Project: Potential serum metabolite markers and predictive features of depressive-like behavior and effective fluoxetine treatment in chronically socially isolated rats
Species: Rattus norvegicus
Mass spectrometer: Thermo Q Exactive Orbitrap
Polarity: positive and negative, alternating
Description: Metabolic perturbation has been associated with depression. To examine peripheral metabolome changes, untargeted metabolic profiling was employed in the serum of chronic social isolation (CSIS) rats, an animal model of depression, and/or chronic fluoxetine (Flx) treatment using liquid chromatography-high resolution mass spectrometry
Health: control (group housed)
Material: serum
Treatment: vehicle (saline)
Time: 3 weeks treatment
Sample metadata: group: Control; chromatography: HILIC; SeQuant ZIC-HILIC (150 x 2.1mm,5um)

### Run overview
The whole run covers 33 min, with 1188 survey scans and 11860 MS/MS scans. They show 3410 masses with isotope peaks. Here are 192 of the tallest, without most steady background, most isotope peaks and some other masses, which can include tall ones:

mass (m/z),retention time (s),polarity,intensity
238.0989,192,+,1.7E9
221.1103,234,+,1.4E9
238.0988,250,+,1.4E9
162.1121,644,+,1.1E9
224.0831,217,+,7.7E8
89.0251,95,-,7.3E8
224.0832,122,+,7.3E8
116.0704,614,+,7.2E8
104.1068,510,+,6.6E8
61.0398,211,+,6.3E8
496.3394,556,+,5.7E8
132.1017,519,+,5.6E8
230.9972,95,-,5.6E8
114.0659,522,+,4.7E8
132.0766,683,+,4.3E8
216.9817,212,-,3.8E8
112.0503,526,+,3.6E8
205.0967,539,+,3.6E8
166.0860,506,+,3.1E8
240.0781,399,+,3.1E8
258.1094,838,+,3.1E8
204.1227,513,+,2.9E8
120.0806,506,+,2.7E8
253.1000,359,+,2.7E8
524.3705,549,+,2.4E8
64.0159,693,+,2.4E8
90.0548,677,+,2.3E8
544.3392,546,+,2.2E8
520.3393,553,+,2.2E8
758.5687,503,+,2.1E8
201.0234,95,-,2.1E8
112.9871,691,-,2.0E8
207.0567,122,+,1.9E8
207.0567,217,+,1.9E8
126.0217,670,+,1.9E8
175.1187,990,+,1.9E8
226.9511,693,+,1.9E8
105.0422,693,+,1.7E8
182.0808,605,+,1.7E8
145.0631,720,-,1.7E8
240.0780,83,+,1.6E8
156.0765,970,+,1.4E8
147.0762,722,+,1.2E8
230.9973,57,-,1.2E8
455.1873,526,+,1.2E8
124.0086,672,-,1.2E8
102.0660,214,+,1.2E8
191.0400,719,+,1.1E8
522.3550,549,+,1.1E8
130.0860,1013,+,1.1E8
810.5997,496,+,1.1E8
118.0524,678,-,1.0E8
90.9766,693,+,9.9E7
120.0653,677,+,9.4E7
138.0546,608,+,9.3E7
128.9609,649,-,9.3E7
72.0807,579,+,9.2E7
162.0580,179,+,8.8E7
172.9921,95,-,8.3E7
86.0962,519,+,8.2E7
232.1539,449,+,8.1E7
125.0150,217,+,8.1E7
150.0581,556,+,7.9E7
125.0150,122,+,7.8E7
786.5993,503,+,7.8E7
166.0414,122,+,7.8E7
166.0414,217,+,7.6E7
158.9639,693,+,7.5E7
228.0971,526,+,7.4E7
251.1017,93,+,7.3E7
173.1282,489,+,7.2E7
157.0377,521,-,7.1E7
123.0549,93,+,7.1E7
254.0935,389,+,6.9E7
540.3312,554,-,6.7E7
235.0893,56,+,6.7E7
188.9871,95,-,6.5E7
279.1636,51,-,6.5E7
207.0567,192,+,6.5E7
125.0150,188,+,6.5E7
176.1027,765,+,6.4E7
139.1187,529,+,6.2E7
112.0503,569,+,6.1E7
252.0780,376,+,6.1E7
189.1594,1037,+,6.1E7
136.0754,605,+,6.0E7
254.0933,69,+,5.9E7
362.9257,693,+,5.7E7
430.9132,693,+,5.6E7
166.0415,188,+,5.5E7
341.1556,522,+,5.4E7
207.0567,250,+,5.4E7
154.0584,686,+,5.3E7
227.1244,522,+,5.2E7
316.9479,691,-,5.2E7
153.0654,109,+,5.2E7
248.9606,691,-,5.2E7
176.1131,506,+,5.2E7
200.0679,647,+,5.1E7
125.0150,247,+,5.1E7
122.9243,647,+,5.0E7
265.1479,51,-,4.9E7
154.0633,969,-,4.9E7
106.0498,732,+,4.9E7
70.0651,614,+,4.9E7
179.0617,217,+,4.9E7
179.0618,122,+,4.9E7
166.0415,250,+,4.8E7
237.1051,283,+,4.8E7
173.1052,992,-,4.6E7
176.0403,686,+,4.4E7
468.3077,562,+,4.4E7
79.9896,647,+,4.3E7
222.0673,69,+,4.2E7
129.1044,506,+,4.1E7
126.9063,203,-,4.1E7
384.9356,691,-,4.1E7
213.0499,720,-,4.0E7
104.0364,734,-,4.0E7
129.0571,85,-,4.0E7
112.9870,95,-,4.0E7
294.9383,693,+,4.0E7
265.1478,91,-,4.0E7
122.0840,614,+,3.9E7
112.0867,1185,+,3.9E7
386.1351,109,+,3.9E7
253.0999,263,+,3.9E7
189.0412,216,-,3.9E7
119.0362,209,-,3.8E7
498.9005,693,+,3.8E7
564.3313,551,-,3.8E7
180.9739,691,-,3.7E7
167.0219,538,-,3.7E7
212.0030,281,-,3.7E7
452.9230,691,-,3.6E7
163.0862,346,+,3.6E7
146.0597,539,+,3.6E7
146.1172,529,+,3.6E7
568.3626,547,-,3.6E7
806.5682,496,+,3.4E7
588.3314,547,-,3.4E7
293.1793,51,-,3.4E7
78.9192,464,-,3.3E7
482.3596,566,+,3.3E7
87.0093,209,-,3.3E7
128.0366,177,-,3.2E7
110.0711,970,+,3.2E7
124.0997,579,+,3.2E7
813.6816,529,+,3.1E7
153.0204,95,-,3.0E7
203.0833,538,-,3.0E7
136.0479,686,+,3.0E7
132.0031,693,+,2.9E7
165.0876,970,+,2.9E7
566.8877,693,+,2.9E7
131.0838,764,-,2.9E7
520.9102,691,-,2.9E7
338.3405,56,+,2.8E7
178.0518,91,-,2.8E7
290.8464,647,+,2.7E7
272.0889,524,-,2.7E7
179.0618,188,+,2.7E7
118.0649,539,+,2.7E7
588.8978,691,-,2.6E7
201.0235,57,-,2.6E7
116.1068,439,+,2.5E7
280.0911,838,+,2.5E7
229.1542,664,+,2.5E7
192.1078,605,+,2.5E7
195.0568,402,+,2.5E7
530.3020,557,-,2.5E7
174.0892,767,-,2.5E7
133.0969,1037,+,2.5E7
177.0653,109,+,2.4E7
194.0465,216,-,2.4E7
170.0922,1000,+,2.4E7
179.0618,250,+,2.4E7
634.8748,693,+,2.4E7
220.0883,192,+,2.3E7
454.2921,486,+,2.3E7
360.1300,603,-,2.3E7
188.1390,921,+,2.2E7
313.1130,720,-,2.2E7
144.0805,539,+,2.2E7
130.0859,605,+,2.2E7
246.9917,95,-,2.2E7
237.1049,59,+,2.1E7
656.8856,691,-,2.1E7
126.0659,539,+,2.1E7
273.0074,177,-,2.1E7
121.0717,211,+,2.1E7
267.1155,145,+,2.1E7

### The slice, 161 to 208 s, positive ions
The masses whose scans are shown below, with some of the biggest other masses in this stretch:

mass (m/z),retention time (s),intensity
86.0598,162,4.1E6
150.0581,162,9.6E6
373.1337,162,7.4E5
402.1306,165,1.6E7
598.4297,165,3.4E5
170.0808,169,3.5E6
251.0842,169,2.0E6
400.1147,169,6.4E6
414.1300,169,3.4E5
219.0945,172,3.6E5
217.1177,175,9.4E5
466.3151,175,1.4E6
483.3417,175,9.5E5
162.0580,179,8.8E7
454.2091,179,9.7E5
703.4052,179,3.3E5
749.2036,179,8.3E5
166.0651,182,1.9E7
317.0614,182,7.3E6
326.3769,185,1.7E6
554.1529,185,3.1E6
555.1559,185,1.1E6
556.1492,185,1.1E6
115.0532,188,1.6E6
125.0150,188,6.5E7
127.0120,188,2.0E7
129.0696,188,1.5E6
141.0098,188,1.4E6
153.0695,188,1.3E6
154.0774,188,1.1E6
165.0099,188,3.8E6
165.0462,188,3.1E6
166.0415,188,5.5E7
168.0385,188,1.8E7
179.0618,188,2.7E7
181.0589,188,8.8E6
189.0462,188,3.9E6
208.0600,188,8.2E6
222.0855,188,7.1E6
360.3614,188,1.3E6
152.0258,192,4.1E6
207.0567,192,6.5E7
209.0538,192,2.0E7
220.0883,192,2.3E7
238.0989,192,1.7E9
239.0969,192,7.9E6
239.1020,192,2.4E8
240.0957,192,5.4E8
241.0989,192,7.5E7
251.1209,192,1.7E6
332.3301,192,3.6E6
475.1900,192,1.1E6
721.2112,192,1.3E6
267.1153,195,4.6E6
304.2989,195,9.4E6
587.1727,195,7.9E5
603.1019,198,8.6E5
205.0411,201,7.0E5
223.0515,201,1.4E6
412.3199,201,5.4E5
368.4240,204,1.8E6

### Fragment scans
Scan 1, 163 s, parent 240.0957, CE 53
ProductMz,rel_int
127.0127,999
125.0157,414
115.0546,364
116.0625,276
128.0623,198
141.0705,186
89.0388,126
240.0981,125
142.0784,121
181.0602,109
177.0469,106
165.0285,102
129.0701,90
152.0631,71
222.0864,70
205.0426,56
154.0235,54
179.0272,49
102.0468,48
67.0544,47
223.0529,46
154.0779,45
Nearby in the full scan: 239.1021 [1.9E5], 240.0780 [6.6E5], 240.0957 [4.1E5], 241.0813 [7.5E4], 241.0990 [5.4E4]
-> Ion formula C13H17ClNO+; adduct and structure open. What was isolated is the M+2 isotope of that ion. The spectrum may be mixed.

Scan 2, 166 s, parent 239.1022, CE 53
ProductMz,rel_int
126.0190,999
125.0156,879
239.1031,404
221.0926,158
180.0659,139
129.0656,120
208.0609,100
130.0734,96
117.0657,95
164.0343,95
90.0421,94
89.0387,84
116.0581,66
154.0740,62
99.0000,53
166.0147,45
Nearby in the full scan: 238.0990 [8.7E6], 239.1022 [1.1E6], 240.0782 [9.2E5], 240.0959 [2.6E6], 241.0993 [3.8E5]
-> Ion formula C13H17ClNO+; adduct and structure open. What was isolated is the M+1 isotope of that ion.

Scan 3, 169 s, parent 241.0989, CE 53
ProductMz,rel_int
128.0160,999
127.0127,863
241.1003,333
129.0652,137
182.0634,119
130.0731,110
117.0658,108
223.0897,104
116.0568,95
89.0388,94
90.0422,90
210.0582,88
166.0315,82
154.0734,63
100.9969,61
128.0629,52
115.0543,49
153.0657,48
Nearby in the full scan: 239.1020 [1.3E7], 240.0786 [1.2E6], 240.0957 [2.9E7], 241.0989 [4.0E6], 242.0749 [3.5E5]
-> Likely iron adduct ion: FeC10H21N2O+.

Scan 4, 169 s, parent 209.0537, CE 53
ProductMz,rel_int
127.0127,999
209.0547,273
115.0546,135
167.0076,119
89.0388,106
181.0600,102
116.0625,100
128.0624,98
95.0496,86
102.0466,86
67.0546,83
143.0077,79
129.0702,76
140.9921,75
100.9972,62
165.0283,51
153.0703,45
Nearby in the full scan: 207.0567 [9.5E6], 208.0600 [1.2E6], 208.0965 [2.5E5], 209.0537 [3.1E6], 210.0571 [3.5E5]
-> Ion formula C12H12ClO+; adduct and structure open. What was isolated is the M+2 isotope of that ion.

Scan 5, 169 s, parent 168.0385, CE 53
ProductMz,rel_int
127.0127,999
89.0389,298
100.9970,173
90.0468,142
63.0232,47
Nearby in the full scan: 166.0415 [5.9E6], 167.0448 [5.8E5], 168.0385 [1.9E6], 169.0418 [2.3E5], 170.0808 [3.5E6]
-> Ion formula C9H9ClN+; adduct and structure open. What was isolated is the M+2 isotope of that ion.

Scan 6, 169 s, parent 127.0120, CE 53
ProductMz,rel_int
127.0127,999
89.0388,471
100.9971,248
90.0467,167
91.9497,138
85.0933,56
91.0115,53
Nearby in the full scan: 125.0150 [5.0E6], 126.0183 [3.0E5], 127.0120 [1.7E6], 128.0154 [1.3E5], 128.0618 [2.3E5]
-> Ion formula C7H6Cl+; adduct and structure open. What was isolated is the M+2 isotope of that ion.

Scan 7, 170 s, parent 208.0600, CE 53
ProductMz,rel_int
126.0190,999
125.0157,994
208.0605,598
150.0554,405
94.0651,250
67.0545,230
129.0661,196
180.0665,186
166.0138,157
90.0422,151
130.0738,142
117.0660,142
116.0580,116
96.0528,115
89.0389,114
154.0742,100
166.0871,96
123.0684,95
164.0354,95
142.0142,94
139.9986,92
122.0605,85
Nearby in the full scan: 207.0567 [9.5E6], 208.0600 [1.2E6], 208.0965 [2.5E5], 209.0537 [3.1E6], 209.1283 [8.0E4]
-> Ion formula C12H12ClO+; adduct and structure open. What was isolated is the M+1 isotope of that ion.

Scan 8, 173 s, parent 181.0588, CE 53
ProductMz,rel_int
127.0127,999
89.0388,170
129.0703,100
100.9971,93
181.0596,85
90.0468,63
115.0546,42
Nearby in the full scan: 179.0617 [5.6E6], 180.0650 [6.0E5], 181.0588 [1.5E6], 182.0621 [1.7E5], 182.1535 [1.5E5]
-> Ion formula C11H12Cl+; adduct and structure open. What was isolated is the M+2 isotope of that ion.

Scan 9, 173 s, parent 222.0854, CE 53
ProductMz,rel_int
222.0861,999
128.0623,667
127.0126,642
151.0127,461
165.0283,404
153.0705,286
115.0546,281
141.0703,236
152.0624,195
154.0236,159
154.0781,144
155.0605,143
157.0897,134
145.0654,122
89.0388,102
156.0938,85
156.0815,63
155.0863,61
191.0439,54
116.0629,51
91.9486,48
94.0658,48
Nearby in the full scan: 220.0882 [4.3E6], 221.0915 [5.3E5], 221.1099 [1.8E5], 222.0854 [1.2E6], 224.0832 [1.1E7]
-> Ion formula C13H15ClN+; adduct and structure open. What was isolated is the M+2 isotope of that ion.

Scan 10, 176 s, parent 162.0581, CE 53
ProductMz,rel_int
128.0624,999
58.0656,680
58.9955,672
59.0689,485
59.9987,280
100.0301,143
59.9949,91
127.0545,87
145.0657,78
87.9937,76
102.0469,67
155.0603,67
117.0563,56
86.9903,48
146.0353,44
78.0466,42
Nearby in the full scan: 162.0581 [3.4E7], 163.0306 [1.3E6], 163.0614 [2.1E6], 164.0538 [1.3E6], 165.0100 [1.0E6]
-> C6H12NO2S+; most likely C6H11NO2S as [M+H]+. No structure assigned. Class: Carboxylic acids and derivatives.
Assigned peaks:
  58.0656: C3H8N+
  58.9955: C2H3S+
  86.9903: C3H3OS+ loss of C3H9NO
Structure candidates for C6H11NO2S [M+H]+, most likely first:
  CC1(C)NC(C(=O)O)CS1 14%
  2-ethyl-1,3-thiazolidine-4-carboxylic acid, CCC1NC(C(=O)O)CS1 11%
  something else 75%

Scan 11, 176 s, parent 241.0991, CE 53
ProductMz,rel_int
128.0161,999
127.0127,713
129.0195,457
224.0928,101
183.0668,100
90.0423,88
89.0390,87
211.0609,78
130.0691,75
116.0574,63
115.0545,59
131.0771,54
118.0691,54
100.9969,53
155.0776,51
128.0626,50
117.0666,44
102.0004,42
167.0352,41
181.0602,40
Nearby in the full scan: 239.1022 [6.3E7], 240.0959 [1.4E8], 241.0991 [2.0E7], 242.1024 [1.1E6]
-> Likely iron adduct ion: FeC10H21N2O+. This scan alone may not settle the call.

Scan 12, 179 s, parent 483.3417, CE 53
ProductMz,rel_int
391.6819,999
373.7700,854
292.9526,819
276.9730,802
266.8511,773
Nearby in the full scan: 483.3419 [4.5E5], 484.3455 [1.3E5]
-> Tentative composition C26H47N2O6+. Another ion of the same compound would help confirm this. Some main peaks are unassigned, so the spectrum may be mixed.

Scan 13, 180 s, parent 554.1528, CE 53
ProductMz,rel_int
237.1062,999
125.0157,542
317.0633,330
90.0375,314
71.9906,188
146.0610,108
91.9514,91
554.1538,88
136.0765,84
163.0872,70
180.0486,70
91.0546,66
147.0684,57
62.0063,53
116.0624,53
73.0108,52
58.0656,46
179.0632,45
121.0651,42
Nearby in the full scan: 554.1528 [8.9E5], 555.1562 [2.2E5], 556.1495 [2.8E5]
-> No confident formula. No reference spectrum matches.

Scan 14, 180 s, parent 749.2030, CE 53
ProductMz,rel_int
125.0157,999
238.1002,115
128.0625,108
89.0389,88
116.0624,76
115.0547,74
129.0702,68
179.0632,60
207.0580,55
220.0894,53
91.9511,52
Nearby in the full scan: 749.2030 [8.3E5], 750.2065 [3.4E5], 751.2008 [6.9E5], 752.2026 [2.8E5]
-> Candidate ion formulas, none certain: C31H42O19P+ 0.35. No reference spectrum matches.

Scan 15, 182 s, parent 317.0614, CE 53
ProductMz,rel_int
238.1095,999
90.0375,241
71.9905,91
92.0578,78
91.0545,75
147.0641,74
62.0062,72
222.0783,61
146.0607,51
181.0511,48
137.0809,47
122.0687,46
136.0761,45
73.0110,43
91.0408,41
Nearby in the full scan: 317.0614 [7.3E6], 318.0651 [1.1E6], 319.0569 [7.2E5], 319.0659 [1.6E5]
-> Tentative composition C12H17N2O4S2+. This scan alone may not settle the call.

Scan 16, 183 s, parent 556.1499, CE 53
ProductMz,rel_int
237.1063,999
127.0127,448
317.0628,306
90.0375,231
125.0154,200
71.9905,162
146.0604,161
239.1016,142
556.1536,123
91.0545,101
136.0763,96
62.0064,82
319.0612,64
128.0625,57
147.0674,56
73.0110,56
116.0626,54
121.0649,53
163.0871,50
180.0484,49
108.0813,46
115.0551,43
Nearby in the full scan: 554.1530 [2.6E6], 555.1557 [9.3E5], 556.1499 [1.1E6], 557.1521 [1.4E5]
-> No confident formula. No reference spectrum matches.

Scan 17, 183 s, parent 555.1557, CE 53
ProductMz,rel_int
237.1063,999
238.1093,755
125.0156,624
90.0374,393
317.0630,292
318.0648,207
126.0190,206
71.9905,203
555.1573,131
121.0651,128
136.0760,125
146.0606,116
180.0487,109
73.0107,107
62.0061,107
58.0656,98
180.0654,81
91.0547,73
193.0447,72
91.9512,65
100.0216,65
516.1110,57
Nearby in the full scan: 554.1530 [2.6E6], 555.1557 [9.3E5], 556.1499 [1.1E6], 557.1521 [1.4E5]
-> No confident formula. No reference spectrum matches.

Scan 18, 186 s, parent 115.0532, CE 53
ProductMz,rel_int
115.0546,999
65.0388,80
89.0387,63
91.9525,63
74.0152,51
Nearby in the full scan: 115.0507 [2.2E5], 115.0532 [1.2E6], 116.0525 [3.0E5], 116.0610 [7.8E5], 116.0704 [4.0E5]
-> Tentative composition C9H7+.
Assigned peaks:
  65.0388: C5H5+ loss of C4H2
  89.0387: C7H5+ loss of C2H2
  115.0546: C9H7+ precursor

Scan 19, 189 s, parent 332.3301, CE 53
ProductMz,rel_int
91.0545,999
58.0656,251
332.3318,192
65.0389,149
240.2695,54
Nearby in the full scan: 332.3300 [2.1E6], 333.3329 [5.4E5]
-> [M]+ of C23H42N; probably Benzyl-dimethyl-tetradecylammonium, CCCCCCCCCCCCCC[N+](C)(C)Cc1ccccc1 or a near isomer. Class: Benzene and substituted derivatives.
Assigned peaks:
  58.0656: C3H8N+
  65.0389: C5H5+
  91.0545: C7H7+
  240.2695: C16H34N+ loss of C7H8
  332.3318: C23H42N+ precursor
Structure candidates for C23H42N [M]+, most likely first:
  Benzyl-dimethyl-tetradecylammonium, CCCCCCCCCCCCCC[N+](C)(C)Cc1ccccc1 48%
  something else 52%

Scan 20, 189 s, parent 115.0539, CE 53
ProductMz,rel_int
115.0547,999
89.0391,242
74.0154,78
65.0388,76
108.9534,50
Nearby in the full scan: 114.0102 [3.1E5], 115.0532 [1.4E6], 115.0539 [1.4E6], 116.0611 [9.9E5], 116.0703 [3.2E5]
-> Tentative composition C9H7+.
Assigned peaks:
  65.0388: C5H5+ loss of C4H2
  89.0391: C7H5+ loss of C2H2
  115.0547: C9H7+ precursor

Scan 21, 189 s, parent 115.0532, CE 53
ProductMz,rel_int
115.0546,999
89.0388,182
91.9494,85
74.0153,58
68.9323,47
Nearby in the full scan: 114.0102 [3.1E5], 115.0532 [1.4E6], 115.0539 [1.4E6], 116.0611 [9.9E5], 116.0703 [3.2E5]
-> Tentative composition C9H7+.
Assigned peaks:
  89.0388: C7H5+ loss of C2H2
  115.0546: C9H7+ precursor

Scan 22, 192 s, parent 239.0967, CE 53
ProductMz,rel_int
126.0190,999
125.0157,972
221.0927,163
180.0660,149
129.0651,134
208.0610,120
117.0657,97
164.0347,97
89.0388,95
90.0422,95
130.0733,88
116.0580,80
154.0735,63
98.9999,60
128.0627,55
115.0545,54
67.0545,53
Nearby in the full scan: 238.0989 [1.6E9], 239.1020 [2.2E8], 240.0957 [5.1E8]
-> No confident formula. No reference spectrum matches. The spectrum may be mixed.

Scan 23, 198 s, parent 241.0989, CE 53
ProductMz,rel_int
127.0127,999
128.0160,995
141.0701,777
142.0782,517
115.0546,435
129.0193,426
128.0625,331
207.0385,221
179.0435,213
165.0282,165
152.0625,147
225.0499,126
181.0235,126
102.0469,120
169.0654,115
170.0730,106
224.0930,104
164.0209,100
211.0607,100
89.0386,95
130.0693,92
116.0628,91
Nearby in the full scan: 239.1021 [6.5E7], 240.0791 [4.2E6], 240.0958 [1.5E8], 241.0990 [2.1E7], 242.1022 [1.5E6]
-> Tentative composition C11H15N2O4+. What was isolated is the M+2 isotope of that ion.

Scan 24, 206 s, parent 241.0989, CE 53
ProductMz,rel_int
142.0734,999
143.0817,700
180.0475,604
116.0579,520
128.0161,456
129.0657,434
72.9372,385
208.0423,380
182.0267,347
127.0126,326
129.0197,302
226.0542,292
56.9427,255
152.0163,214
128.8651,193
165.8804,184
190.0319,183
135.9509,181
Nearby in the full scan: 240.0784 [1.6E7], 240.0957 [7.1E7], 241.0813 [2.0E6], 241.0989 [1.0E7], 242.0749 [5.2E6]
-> Tentative composition C11H15N2O4+. What was isolated is the M+2 isotope of that ion.

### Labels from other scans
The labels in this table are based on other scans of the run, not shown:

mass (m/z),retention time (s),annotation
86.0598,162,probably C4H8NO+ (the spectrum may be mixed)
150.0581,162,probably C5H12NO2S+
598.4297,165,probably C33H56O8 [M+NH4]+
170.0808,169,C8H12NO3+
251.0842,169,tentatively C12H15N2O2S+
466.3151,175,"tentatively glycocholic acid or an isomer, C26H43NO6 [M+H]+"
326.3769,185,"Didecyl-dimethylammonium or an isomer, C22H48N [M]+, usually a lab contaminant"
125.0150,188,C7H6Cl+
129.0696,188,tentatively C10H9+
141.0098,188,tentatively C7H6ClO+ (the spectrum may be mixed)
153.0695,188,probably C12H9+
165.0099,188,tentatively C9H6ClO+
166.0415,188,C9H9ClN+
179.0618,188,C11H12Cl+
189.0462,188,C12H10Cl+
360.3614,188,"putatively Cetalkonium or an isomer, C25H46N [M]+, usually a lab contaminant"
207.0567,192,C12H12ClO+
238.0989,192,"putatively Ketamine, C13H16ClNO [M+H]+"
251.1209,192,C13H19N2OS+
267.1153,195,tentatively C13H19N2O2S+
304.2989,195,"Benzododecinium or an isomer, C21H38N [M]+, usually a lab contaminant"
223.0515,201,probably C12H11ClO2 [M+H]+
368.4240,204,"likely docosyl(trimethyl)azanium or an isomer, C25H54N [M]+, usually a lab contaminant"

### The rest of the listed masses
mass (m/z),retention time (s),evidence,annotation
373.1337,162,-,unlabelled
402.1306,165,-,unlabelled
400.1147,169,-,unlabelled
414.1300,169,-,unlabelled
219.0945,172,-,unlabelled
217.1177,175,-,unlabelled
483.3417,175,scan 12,tentatively C26H47N2O6+ (the spectrum may be mixed)
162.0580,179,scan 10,probably C6H11NO2S [M+H]+
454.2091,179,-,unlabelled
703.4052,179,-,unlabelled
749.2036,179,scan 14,unlabelled
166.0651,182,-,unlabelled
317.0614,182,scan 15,tentatively C12H17N2O4S2+
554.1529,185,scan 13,unlabelled
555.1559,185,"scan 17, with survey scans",probably an isotope peak of 554.1529
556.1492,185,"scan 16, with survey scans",probably an isotope peak of 554.1529
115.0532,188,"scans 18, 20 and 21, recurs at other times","tentatively C9H7+ (perhaps background, or a peak's tail)"
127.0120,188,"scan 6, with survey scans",probably an isotope peak of 125.0150
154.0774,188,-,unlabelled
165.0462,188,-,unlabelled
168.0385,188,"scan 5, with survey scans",probably an isotope peak of 166.0415
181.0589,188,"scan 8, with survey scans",probably an isotope peak of 179.0618
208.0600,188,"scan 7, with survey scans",probably an isotope peak of 207.0567
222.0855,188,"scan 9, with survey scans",probably an isotope peak of 220.0883
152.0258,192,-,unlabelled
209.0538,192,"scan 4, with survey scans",probably an isotope peak of 207.0567
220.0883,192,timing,probably [M+H-H2O]+ of the molecule that gives 238.0989 (putatively Ketamine)
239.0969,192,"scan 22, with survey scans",probably an isotope peak of 238.0989
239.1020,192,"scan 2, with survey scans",probably an isotope peak of 238.0989
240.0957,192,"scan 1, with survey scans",probably an isotope peak of 238.0989
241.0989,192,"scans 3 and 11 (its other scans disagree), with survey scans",probably an isotope peak of 238.0989
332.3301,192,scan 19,"likely Benzyl-dimethyl-tetradecylammonium or an isomer, C23H42N [M]+, usually a lab contaminant"
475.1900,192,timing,probably [2M+H]+ of the molecule that gives 238.0989 (putatively Ketamine)
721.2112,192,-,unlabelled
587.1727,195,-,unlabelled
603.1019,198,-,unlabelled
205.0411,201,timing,probably [M+H-H2O]+ of the molecule that gives 223.0515 (C12H11ClO2)
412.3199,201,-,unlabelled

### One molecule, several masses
- At 192 s, 3 masses probably come from one molecule, putatively Ketamine (C13H16ClNO): 238.0989 [M+H]+, 220.0883 [M+H-H2O]+ and 475.1900 [2M+H]+.
- At 201 s, 2 masses probably come from one molecule, C12H11ClO2: 223.0515 [M+H]+ and 205.0411 [M+H-H2O]+.